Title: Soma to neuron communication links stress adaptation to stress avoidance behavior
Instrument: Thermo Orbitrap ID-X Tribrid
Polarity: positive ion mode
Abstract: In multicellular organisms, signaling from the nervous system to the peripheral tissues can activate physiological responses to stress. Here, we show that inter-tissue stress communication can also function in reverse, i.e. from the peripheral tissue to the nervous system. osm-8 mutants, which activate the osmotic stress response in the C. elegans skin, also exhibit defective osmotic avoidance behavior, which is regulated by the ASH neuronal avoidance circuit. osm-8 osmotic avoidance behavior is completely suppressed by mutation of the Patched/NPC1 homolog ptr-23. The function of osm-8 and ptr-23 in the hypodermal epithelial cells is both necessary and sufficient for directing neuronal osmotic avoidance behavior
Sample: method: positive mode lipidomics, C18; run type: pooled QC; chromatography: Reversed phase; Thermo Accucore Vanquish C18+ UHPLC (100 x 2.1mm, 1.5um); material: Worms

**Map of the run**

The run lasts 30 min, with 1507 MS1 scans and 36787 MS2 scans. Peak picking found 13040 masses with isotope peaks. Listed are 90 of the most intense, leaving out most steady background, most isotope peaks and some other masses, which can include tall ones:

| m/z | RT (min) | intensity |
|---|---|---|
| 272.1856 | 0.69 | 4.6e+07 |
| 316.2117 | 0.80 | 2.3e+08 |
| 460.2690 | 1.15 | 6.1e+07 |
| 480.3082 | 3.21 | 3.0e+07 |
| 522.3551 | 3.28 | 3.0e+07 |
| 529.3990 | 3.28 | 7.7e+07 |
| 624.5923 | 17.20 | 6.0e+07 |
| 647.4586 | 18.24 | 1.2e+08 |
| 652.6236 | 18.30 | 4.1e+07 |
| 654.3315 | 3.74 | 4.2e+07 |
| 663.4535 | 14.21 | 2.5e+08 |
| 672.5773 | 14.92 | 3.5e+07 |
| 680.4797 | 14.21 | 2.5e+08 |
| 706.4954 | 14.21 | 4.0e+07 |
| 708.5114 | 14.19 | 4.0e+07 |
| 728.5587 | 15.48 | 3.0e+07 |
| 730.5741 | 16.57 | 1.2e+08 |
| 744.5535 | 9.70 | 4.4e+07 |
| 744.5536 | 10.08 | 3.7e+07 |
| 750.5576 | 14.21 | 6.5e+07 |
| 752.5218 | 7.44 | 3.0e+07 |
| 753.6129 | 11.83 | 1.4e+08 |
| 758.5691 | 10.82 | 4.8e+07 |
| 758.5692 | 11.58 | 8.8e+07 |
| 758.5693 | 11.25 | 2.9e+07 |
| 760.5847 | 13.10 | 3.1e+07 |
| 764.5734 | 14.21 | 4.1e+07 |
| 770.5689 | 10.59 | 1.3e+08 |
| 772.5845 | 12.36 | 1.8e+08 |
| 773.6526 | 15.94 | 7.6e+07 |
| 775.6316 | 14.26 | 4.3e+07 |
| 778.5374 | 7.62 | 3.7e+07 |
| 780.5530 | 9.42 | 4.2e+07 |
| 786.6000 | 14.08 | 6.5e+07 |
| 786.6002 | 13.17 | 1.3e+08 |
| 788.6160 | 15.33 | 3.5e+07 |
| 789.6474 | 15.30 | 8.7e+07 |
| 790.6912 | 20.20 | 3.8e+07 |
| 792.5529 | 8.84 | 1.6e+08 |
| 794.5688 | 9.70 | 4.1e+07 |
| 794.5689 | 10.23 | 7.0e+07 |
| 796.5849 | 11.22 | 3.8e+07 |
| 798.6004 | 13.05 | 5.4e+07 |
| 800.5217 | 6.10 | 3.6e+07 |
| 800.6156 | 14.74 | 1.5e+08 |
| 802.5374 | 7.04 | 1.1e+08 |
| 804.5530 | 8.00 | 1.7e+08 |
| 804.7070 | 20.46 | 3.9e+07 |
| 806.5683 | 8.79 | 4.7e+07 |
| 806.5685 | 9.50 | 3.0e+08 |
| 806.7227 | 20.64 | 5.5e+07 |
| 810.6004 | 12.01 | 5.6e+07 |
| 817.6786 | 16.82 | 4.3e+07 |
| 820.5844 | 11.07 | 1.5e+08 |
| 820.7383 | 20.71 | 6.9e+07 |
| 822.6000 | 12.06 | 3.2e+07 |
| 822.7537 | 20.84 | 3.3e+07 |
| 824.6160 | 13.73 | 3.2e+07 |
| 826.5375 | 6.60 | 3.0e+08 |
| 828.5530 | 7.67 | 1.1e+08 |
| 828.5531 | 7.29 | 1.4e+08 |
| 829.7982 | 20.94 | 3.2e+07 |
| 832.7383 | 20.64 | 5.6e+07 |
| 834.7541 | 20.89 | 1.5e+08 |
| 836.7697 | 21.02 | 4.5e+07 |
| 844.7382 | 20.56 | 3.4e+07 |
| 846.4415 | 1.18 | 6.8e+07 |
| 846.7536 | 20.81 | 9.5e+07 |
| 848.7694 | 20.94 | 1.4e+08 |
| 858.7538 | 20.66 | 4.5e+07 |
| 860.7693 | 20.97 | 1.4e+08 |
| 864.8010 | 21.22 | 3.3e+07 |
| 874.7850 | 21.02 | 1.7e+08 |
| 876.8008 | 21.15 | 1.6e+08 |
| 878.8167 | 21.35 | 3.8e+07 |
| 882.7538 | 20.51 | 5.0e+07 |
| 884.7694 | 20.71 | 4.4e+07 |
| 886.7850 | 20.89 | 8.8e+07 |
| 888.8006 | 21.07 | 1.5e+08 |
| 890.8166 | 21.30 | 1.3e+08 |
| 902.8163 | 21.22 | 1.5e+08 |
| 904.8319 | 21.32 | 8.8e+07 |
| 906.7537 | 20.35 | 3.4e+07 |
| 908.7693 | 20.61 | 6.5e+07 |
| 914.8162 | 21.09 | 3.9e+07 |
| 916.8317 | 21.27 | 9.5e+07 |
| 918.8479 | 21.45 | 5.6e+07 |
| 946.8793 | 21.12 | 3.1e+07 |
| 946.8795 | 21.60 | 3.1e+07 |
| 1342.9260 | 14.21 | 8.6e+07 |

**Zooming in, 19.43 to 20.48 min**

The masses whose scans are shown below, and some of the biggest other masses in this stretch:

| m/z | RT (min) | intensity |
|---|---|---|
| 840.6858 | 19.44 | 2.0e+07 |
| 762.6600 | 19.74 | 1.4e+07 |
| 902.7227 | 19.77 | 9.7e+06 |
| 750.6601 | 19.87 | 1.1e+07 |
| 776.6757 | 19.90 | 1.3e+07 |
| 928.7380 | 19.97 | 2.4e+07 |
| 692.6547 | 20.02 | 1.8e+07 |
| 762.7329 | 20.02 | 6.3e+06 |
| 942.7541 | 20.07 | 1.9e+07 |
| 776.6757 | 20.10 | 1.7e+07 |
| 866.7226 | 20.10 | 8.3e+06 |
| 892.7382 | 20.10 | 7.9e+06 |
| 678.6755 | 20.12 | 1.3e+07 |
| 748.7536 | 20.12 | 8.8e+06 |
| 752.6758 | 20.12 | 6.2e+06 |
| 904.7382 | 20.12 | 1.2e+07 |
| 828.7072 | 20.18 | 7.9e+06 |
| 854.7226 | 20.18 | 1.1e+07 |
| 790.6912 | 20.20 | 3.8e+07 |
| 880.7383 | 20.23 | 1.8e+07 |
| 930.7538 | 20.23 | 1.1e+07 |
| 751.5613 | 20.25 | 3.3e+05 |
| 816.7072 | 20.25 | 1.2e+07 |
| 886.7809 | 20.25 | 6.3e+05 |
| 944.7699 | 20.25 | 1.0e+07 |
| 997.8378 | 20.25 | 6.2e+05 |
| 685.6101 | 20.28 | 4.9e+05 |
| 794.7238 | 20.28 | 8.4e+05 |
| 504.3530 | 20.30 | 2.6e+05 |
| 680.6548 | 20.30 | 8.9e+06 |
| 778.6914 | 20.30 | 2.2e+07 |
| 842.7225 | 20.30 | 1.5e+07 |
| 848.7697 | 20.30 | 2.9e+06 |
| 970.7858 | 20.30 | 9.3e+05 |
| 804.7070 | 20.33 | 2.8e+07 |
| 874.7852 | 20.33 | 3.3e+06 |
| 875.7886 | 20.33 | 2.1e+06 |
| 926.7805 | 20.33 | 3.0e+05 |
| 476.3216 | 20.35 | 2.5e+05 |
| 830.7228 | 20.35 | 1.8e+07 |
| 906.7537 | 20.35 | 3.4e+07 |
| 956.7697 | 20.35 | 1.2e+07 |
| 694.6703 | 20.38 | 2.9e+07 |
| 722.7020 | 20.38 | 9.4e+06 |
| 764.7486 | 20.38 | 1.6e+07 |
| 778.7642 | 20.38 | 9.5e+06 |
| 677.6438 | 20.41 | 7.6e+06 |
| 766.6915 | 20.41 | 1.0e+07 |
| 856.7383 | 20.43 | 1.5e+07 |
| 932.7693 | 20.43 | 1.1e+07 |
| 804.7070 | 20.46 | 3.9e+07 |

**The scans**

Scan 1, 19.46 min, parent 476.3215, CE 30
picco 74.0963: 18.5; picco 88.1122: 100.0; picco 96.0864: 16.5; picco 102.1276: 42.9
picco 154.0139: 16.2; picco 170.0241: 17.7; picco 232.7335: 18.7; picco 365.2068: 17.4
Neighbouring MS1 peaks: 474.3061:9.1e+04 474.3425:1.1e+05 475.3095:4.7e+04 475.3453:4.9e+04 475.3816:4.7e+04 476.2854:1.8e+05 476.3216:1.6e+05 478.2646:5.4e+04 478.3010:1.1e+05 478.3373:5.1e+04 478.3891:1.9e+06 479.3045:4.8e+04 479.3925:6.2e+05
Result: Small ions: 102.1276 C6H16N+, 88.1122 C5H14N+, 74.0963 C4H12N+. The spectrum may be mixed.

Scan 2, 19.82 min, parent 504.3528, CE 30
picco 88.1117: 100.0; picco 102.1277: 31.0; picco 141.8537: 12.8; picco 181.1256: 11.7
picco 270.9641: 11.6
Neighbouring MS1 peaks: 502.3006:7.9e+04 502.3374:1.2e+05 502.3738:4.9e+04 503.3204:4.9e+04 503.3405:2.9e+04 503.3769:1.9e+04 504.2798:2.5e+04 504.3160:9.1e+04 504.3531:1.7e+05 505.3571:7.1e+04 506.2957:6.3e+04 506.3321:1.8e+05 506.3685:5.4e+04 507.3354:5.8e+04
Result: Small ions: 102.1277 C6H16N+, 88.1117 C5H14N+.

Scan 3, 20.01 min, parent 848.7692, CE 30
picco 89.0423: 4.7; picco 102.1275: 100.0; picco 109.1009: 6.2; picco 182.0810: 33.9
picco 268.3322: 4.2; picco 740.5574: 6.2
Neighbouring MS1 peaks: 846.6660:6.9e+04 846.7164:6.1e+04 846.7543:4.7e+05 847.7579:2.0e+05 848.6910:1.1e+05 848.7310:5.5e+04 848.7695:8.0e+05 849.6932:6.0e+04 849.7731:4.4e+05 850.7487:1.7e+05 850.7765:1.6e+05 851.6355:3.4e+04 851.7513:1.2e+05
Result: Ion formula C53H102NO6+; adduct and structure open. Class: Glycerolipids.
Peak assignments: m/z 182.0810 C9H12NO3+ | m/z 109.1009 C8H13+

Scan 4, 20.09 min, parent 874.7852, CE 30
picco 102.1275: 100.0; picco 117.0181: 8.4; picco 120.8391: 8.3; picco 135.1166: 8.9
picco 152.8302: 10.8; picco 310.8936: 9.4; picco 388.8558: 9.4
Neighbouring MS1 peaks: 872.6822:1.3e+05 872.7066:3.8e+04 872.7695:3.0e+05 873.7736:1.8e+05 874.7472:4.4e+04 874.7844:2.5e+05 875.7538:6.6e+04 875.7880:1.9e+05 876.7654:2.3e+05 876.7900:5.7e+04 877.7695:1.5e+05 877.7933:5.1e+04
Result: Tentative composition C55H104NO6+.
Peak assignments: m/z 135.1166 C10H15+ | m/z 117.0181 C4H5O4+

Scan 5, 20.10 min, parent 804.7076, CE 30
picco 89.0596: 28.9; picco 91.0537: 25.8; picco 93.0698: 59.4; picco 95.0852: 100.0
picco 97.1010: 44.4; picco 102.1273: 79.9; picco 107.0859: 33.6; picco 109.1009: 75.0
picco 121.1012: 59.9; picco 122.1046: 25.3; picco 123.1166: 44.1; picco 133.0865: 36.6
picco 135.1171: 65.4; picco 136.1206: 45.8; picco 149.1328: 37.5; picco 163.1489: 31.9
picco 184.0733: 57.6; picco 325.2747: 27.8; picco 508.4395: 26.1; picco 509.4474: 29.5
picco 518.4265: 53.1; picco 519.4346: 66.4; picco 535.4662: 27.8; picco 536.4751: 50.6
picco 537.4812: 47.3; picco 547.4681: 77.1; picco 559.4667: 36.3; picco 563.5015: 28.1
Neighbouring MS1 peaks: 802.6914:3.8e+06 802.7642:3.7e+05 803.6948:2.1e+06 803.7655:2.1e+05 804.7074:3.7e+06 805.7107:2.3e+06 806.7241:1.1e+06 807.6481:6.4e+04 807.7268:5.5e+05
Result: Small ions: 123.1166 C9H15+, 121.1012 C9H13+, 109.1009 C8H13+, 102.1273 C6H16N+, 97.1010 C7H13+, 95.0852 C7H11+, 93.0698 C7H9+, 91.0537 C7H7+, 89.0596 C4H9O2+.

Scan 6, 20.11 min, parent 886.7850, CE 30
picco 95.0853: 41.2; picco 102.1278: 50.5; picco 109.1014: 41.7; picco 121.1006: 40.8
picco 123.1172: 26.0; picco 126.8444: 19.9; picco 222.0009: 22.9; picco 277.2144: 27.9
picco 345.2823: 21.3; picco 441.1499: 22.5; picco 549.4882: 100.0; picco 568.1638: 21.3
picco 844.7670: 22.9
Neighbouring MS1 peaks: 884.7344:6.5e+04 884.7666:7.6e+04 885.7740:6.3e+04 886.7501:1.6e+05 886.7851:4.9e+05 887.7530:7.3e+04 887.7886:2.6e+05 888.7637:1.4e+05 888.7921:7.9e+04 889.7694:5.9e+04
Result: Tentative composition C56H104NO6+.
Peak assignments: m/z 549.4882 C35H65O4+ | m/z 123.1172 C9H15+ | m/z 121.1006 C9H13+ | m/z 109.1014 C8H13+ | m/z 95.0853 C7H11+

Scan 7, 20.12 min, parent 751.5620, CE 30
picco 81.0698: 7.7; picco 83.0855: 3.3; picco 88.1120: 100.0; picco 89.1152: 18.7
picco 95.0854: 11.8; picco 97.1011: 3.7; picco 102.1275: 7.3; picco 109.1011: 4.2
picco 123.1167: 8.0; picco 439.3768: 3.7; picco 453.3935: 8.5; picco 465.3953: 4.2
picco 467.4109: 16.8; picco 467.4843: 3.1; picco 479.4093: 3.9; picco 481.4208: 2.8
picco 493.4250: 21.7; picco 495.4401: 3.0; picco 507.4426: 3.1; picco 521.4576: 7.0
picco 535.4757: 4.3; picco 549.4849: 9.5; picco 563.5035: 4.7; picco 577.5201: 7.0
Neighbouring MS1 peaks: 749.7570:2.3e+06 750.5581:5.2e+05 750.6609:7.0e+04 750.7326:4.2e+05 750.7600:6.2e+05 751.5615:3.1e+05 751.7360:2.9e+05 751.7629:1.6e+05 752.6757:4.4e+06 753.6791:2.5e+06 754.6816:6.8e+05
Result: Small ions: 123.1167 C9H15+, 102.1275 C6H16N+, 95.0854 C7H11+, 88.1120 C5H14N+, 81.0698 C6H9+. The spectrum may be mixed.

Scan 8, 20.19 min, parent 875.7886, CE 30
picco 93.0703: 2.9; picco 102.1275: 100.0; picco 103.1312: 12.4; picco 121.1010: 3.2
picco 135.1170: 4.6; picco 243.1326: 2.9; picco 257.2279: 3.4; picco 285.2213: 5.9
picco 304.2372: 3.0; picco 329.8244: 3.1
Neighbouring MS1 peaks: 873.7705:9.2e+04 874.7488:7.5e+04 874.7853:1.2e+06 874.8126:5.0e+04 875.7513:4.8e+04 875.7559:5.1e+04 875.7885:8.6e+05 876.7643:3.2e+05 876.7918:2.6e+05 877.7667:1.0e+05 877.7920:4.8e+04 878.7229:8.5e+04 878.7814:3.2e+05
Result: Ion formula C55H104NO6+; adduct and structure open. What was isolated is the M+1 isotope of that ion.

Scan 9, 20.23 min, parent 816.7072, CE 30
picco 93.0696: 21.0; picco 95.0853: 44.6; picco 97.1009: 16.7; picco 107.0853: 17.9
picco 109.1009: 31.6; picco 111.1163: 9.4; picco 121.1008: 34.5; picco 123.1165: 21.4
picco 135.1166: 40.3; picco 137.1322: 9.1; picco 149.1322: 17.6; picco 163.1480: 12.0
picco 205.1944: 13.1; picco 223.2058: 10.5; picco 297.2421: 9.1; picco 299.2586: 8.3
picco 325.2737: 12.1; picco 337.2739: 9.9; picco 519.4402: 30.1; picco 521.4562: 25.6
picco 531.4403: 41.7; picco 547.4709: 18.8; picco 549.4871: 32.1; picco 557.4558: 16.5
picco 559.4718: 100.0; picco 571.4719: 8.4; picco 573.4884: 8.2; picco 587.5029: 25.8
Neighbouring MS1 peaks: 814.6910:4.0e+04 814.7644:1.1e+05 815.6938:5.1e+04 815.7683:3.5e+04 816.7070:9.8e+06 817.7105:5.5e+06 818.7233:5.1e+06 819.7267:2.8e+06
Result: triacylglycerol; TG 48:4; C51H90O6; [M+NH4]+.
Peak assignments: m/z 587.5029 C38H67O4+ | m/z 571.4719 C37H63O4+ | m/z 559.4718 C36H63O4+ | m/z 557.4558 C36H61O4+ | m/z 549.4871 C35H65O4+ | m/z 547.4709 C35H63O4+ | m/z 531.4403 C34H59O4+ | m/z 521.4562 C33H61O4+ | m/z 519.4402 C33H59O4+ | m/z 337.2739 C21H37O3+ | m/z 325.2737 C20H37O3+ | m/z 297.2421 C18H33O3+ | m/z 223.2058 C15H27O+ | m/z 205.1944 C15H25+ | m/z 163.1480 C12H19+ | m/z 149.1322 C11H17+ | m/z 137.1322 C10H17+ | m/z 135.1166 C10H15+ | m/z 123.1165 C9H15+ | m/z 121.1008 C9H13+ | m/z 111.1163 C8H15+ | m/z 109.1009 C8H13+ | m/z 107.0853 C8H11+ | m/z 97.1009 C7H13+ | m/z 95.0853 C7H11+ | m/z 93.0696 C7H9+

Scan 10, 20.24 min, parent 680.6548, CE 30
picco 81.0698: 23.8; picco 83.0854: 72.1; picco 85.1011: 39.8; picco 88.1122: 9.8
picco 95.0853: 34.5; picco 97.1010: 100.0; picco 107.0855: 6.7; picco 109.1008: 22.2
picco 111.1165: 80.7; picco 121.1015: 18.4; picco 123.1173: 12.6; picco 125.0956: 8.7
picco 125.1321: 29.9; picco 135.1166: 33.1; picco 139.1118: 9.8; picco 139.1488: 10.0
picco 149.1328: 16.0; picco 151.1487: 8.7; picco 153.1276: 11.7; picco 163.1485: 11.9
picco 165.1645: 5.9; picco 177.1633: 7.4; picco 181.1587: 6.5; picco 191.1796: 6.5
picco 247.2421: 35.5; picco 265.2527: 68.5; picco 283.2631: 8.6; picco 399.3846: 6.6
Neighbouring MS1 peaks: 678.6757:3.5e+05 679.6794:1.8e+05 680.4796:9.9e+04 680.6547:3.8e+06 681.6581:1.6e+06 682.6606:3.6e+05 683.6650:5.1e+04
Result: Ion formula C43H86NO4+; adduct and structure open.
Peak assignments: m/z 283.2631 C18H35O2+ | m/z 265.2527 C18H33O+ | m/z 247.2421 C18H31+ | m/z 191.1796 C14H23+ | m/z 181.1587 C12H21O+ | m/z 177.1633 C13H21+ | m/z 163.1485 C12H19+ | m/z 153.1276 C10H17O+ | m/z 151.1487 C11H19+ | m/z 149.1328 C11H17+ | m/z 139.1488 C10H19+ | m/z 139.1118 C9H15O+ | m/z 135.1166 C10H15+ | m/z 125.1321 C9H17+ | m/z 125.0956 C8H13O+ | m/z 123.1173 C9H15+ | m/z 121.1015 C9H13+ | m/z 111.1165 C8H15+ | m/z 109.1008 C8H13+ | m/z 107.0855 C8H11+ | m/z 97.1010 C7H13+ | m/z 95.0853 C7H11+ | m/z 85.1011 C6H13+ | m/z 83.0854 C6H11+ | m/z 81.0698 C6H9+

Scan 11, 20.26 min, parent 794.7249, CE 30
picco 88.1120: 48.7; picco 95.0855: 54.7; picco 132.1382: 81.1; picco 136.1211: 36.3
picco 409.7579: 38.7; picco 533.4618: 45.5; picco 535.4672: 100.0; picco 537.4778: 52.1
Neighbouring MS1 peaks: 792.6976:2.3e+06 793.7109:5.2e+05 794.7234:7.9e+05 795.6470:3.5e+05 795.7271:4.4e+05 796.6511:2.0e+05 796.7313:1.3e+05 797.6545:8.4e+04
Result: Tentative composition C49H96NO6+. A better scan would help confirm this.

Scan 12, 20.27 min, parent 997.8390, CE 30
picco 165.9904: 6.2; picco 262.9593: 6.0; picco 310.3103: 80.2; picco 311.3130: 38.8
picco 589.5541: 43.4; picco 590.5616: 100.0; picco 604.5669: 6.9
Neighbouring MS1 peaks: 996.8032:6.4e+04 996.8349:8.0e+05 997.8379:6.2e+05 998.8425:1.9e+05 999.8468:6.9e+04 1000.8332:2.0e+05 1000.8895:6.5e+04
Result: [M+H]+ of C59H114NO8P; a weak lead is CCCCCC=CCC=CCCCCCCCC(=O)OC(COCCCCCCCCCCCCCCCCCC)COP(=O)(O)OCCNC(=O)CCCCCCCCCCCCCCCCC or something close to it. What was isolated is the M+1 isotope of that ion.

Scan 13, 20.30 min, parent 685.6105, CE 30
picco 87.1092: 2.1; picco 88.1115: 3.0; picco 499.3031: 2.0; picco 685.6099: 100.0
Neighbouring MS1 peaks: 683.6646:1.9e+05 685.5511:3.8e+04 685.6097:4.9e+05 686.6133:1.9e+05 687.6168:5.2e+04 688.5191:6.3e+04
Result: Ion formula C43H82NaO4+; adduct and structure open. This ion alone may not settle the call.

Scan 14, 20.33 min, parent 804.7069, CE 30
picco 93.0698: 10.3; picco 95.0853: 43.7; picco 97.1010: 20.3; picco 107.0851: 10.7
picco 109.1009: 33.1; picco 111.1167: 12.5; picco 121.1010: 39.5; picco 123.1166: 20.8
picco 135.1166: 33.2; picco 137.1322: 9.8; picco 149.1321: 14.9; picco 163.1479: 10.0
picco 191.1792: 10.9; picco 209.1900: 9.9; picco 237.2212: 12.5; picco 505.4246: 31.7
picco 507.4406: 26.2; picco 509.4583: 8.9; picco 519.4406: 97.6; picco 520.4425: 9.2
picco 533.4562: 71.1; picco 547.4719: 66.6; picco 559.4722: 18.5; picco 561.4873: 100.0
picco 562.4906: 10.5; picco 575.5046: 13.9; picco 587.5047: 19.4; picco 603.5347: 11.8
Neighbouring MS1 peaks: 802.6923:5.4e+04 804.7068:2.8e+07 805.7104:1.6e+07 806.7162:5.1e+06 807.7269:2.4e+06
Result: Level 3: TG 47:3 | C50H90O6 | [M+NH4]+.
Peak assignments: m/z 603.5347 C39H71O4+ | m/z 561.4873 C36H65O4+ | m/z 559.4722 C36H63O4+ | m/z 547.4719 C35H63O4+ | m/z 533.4562 C34H61O4+ | m/z 519.4406 C33H59O4+ | m/z 507.4406 C32H59O4+ | m/z 505.4246 C32H57O4+ | m/z 237.2212 C16H29O+ | m/z 209.1900 C14H25O+ | m/z 191.1792 C14H23+ | m/z 163.1479 C12H19+ | m/z 149.1321 C11H17+ | m/z 137.1322 C10H17+ | m/z 135.1166 C10H15+ | m/z 123.1166 C9H15+ | m/z 121.1010 C9H13+ | m/z 111.1167 C8H15+ | m/z 109.1009 C8H13+ | m/z 107.0851 C8H11+ | m/z 97.1010 C7H13+ | m/z 95.0853 C7H11+ | m/z 93.0698 C7H9+

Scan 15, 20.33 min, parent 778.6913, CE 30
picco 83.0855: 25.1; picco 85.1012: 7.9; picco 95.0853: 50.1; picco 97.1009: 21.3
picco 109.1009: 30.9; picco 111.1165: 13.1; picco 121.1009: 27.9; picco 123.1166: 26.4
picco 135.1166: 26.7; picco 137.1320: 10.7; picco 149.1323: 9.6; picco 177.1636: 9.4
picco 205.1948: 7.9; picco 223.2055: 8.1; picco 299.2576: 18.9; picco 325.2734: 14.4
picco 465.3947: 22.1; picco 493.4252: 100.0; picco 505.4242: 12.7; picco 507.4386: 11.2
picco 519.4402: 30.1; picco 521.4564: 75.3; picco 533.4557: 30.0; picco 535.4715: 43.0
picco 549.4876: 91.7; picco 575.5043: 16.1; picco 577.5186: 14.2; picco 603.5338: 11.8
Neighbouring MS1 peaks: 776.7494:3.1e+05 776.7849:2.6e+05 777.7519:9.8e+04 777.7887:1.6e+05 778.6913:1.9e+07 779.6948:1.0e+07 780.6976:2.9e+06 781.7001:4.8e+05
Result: Lipid: TG 45:2 (C48H88O6, [M+NH4]+).
Peak assignments: m/z 603.5338 C39H71O4+ loss of C9H21NO2 | m/z 577.5186 C37H69O4+ | m/z 549.4876 C35H65O4+ | m/z 535.4715 C34H63O4+ | m/z 533.4557 C34H61O4+ | m/z 521.4564 C33H61O4+ | m/z 519.4402 C33H59O4+ | m/z 507.4386 C32H59O4+ | m/z 505.4242 C32H57O4+ | m/z 493.4252 C31H57O4+ | m/z 325.2734 C20H37O3+ | m/z 299.2576 C18H35O3+ | m/z 223.2055 C15H27O+ | m/z 205.1948 C15H25+ | m/z 177.1636 C13H21+ | m/z 149.1323 C11H17+ | m/z 137.1320 C10H17+ | m/z 135.1166 C10H15+ | m/z 123.1166 C9H15+ | m/z 121.1009 C9H13+ | m/z 111.1165 C8H15+ | m/z 109.1009 C8H13+ | m/z 97.1009 C7H13+ | m/z 95.0853 C7H11+ | m/z 85.1012 C6H13+ | m/z 83.0855 C6H11+

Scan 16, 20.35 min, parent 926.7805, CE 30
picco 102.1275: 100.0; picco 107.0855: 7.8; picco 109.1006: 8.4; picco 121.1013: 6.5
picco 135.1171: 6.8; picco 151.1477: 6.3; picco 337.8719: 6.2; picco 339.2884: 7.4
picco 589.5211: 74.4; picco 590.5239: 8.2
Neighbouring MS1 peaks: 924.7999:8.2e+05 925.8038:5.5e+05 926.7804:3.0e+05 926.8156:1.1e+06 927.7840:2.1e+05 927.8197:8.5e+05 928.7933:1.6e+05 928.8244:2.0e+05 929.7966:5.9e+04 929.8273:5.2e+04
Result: Tentative composition C56H105NNaO7+. This ion alone may not settle the call. The spectrum may be mixed.
Peak assignments: m/z 339.2884 C21H39O3+ | m/z 151.1477 C11H19+ | m/z 135.1171 C10H15+ | m/z 121.1013 C9H13+ | m/z 109.1006 C8H13+ | m/z 107.0855 C8H11+ | m/z 102.1275 C6H16N+

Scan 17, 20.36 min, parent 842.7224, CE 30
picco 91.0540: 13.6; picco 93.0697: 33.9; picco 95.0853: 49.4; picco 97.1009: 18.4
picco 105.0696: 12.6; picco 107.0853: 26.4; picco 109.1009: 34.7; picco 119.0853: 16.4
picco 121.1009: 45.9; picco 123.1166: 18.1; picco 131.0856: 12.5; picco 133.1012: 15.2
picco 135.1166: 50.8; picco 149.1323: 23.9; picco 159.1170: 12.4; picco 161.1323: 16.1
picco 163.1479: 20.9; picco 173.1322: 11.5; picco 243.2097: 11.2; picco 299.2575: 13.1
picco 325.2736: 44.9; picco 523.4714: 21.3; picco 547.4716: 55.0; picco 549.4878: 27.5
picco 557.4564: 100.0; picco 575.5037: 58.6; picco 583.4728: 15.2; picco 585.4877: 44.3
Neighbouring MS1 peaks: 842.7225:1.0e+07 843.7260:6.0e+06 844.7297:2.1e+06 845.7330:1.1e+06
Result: triacylglycerol; TG 50:5; C53H92O6; [M+NH4]+.
Peak assignments: m/z 585.4877 C38H65O4+ | m/z 575.5037 C37H67O4+ | m/z 557.4564 C36H61O4+ | m/z 549.4878 C35H65O4+ | m/z 547.4716 C35H63O4+ | m/z 523.4714 C33H63O4+ | m/z 325.2736 C20H37O3+ | m/z 299.2575 C18H35O3+ | m/z 243.2097 C18H27+ | m/z 173.1322 C13H17+ | m/z 163.1479 C12H19+ | m/z 161.1323 C12H17+ | m/z 159.1170 C12H15+ | m/z 149.1323 C11H17+ | m/z 135.1166 C10H15+ | m/z 133.1012 C10H13+ | m/z 131.0856 C10H11+ | m/z 123.1166 C9H15+ | m/z 121.1009 C9H13+ | m/z 119.0853 C9H11+ | m/z 109.1009 C8H13+ | m/z 107.0853 C8H11+ | m/z 105.0696 C8H9+ | m/z 97.1009 C7H13+ | m/z 95.0853 C7H11+ | m/z 93.0697 C7H9+ | m/z 91.0540 C7H7+

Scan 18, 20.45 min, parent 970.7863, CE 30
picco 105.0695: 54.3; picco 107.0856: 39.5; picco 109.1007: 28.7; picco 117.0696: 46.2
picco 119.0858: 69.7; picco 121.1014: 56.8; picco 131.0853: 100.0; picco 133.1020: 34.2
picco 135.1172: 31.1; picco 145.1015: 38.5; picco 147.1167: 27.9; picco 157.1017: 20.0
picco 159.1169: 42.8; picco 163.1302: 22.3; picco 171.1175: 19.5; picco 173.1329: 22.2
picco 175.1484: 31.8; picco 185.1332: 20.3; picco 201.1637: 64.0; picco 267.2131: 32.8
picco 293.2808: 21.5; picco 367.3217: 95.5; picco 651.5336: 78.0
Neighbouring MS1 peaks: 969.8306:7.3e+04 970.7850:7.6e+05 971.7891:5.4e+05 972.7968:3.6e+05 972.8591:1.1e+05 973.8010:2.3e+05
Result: Ion formula C63H104NO6+; adduct and structure open.
Peak assignments: m/z 651.5336 C43H71O4+ | m/z 367.3217 C26H41N+• | m/z 201.1637 C15H21+ | m/z 175.1484 C13H19+ | m/z 173.1329 C13H17+ | m/z 171.1175 C13H15+ | m/z 159.1169 C12H15+ | m/z 157.1017 C12H13+ | m/z 147.1167 C11H15+ | m/z 145.1015 C11H13+ | m/z 135.1172 C10H15+ | m/z 131.0853 C10H11+ | m/z 121.1014 C9H13+ | m/z 119.0858 C9H11+ | m/z 117.0696 C9H9+ | m/z 109.1007 C8H13+ | m/z 107.0856 C8H11+ | m/z 105.0695 C8H9+

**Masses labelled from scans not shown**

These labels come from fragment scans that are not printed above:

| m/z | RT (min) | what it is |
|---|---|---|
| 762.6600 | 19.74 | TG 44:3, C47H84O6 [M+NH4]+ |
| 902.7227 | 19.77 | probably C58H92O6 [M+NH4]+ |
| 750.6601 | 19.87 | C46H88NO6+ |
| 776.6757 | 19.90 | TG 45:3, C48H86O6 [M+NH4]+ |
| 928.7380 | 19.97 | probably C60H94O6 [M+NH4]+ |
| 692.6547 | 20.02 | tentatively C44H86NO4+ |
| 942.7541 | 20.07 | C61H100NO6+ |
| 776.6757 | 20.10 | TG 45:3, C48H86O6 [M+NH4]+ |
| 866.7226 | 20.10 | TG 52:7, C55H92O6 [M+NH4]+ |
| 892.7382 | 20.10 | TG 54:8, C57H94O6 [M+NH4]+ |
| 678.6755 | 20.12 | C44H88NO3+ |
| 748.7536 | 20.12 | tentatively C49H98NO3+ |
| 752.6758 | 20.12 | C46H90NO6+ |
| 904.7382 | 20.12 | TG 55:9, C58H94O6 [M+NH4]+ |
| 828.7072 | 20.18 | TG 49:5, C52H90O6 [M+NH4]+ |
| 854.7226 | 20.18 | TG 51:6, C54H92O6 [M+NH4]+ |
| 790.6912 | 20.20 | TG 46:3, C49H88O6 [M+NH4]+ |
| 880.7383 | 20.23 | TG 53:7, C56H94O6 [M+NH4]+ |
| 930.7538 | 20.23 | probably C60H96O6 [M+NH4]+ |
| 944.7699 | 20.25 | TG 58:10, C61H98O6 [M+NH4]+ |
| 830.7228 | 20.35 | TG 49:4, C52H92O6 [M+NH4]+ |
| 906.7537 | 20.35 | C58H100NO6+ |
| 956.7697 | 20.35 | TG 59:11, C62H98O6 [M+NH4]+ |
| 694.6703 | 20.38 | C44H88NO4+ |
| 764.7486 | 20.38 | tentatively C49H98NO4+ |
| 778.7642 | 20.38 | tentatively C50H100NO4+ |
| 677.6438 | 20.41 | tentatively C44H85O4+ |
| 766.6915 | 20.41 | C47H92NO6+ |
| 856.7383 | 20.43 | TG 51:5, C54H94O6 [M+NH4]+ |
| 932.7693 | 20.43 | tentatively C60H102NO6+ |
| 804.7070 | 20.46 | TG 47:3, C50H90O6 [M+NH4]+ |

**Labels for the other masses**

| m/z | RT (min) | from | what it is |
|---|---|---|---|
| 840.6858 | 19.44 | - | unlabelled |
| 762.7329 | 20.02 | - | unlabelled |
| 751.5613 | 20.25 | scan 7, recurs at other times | unlabelled (perhaps background, or a peak's tail) |
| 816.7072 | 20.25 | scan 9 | TG 48:4, C51H90O6 [M+NH4]+ |
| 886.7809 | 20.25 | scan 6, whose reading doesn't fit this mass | unlabelled |
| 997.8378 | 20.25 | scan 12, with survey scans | probably an isotope peak of 996.8344 |
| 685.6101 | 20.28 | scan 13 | probably C43H82NaO4+ |
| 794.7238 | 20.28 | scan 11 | tentatively C49H96NO6+ |
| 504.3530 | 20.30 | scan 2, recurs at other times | unlabelled (perhaps background, or a peak's tail) |
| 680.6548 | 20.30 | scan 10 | C43H86NO4+ |
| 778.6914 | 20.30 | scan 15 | TG 45:2, C48H88O6 [M+NH4]+ |
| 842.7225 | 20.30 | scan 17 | TG 50:5, C53H92O6 [M+NH4]+ |
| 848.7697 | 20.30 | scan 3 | C53H102NO6+ |
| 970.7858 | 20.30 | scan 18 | C63H104NO6+ |
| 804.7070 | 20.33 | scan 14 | TG 47:3, C50H90O6 [M+NH4]+ |
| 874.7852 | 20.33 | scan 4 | tentatively C55H104NO6+ |
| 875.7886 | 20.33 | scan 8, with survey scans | probably an isotope peak of 874.7852 |
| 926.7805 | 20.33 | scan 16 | tentatively C56H105NNaO7+ (the spectrum may be mixed) |
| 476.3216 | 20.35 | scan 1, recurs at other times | unlabelled (perhaps background, or a peak's tail) |
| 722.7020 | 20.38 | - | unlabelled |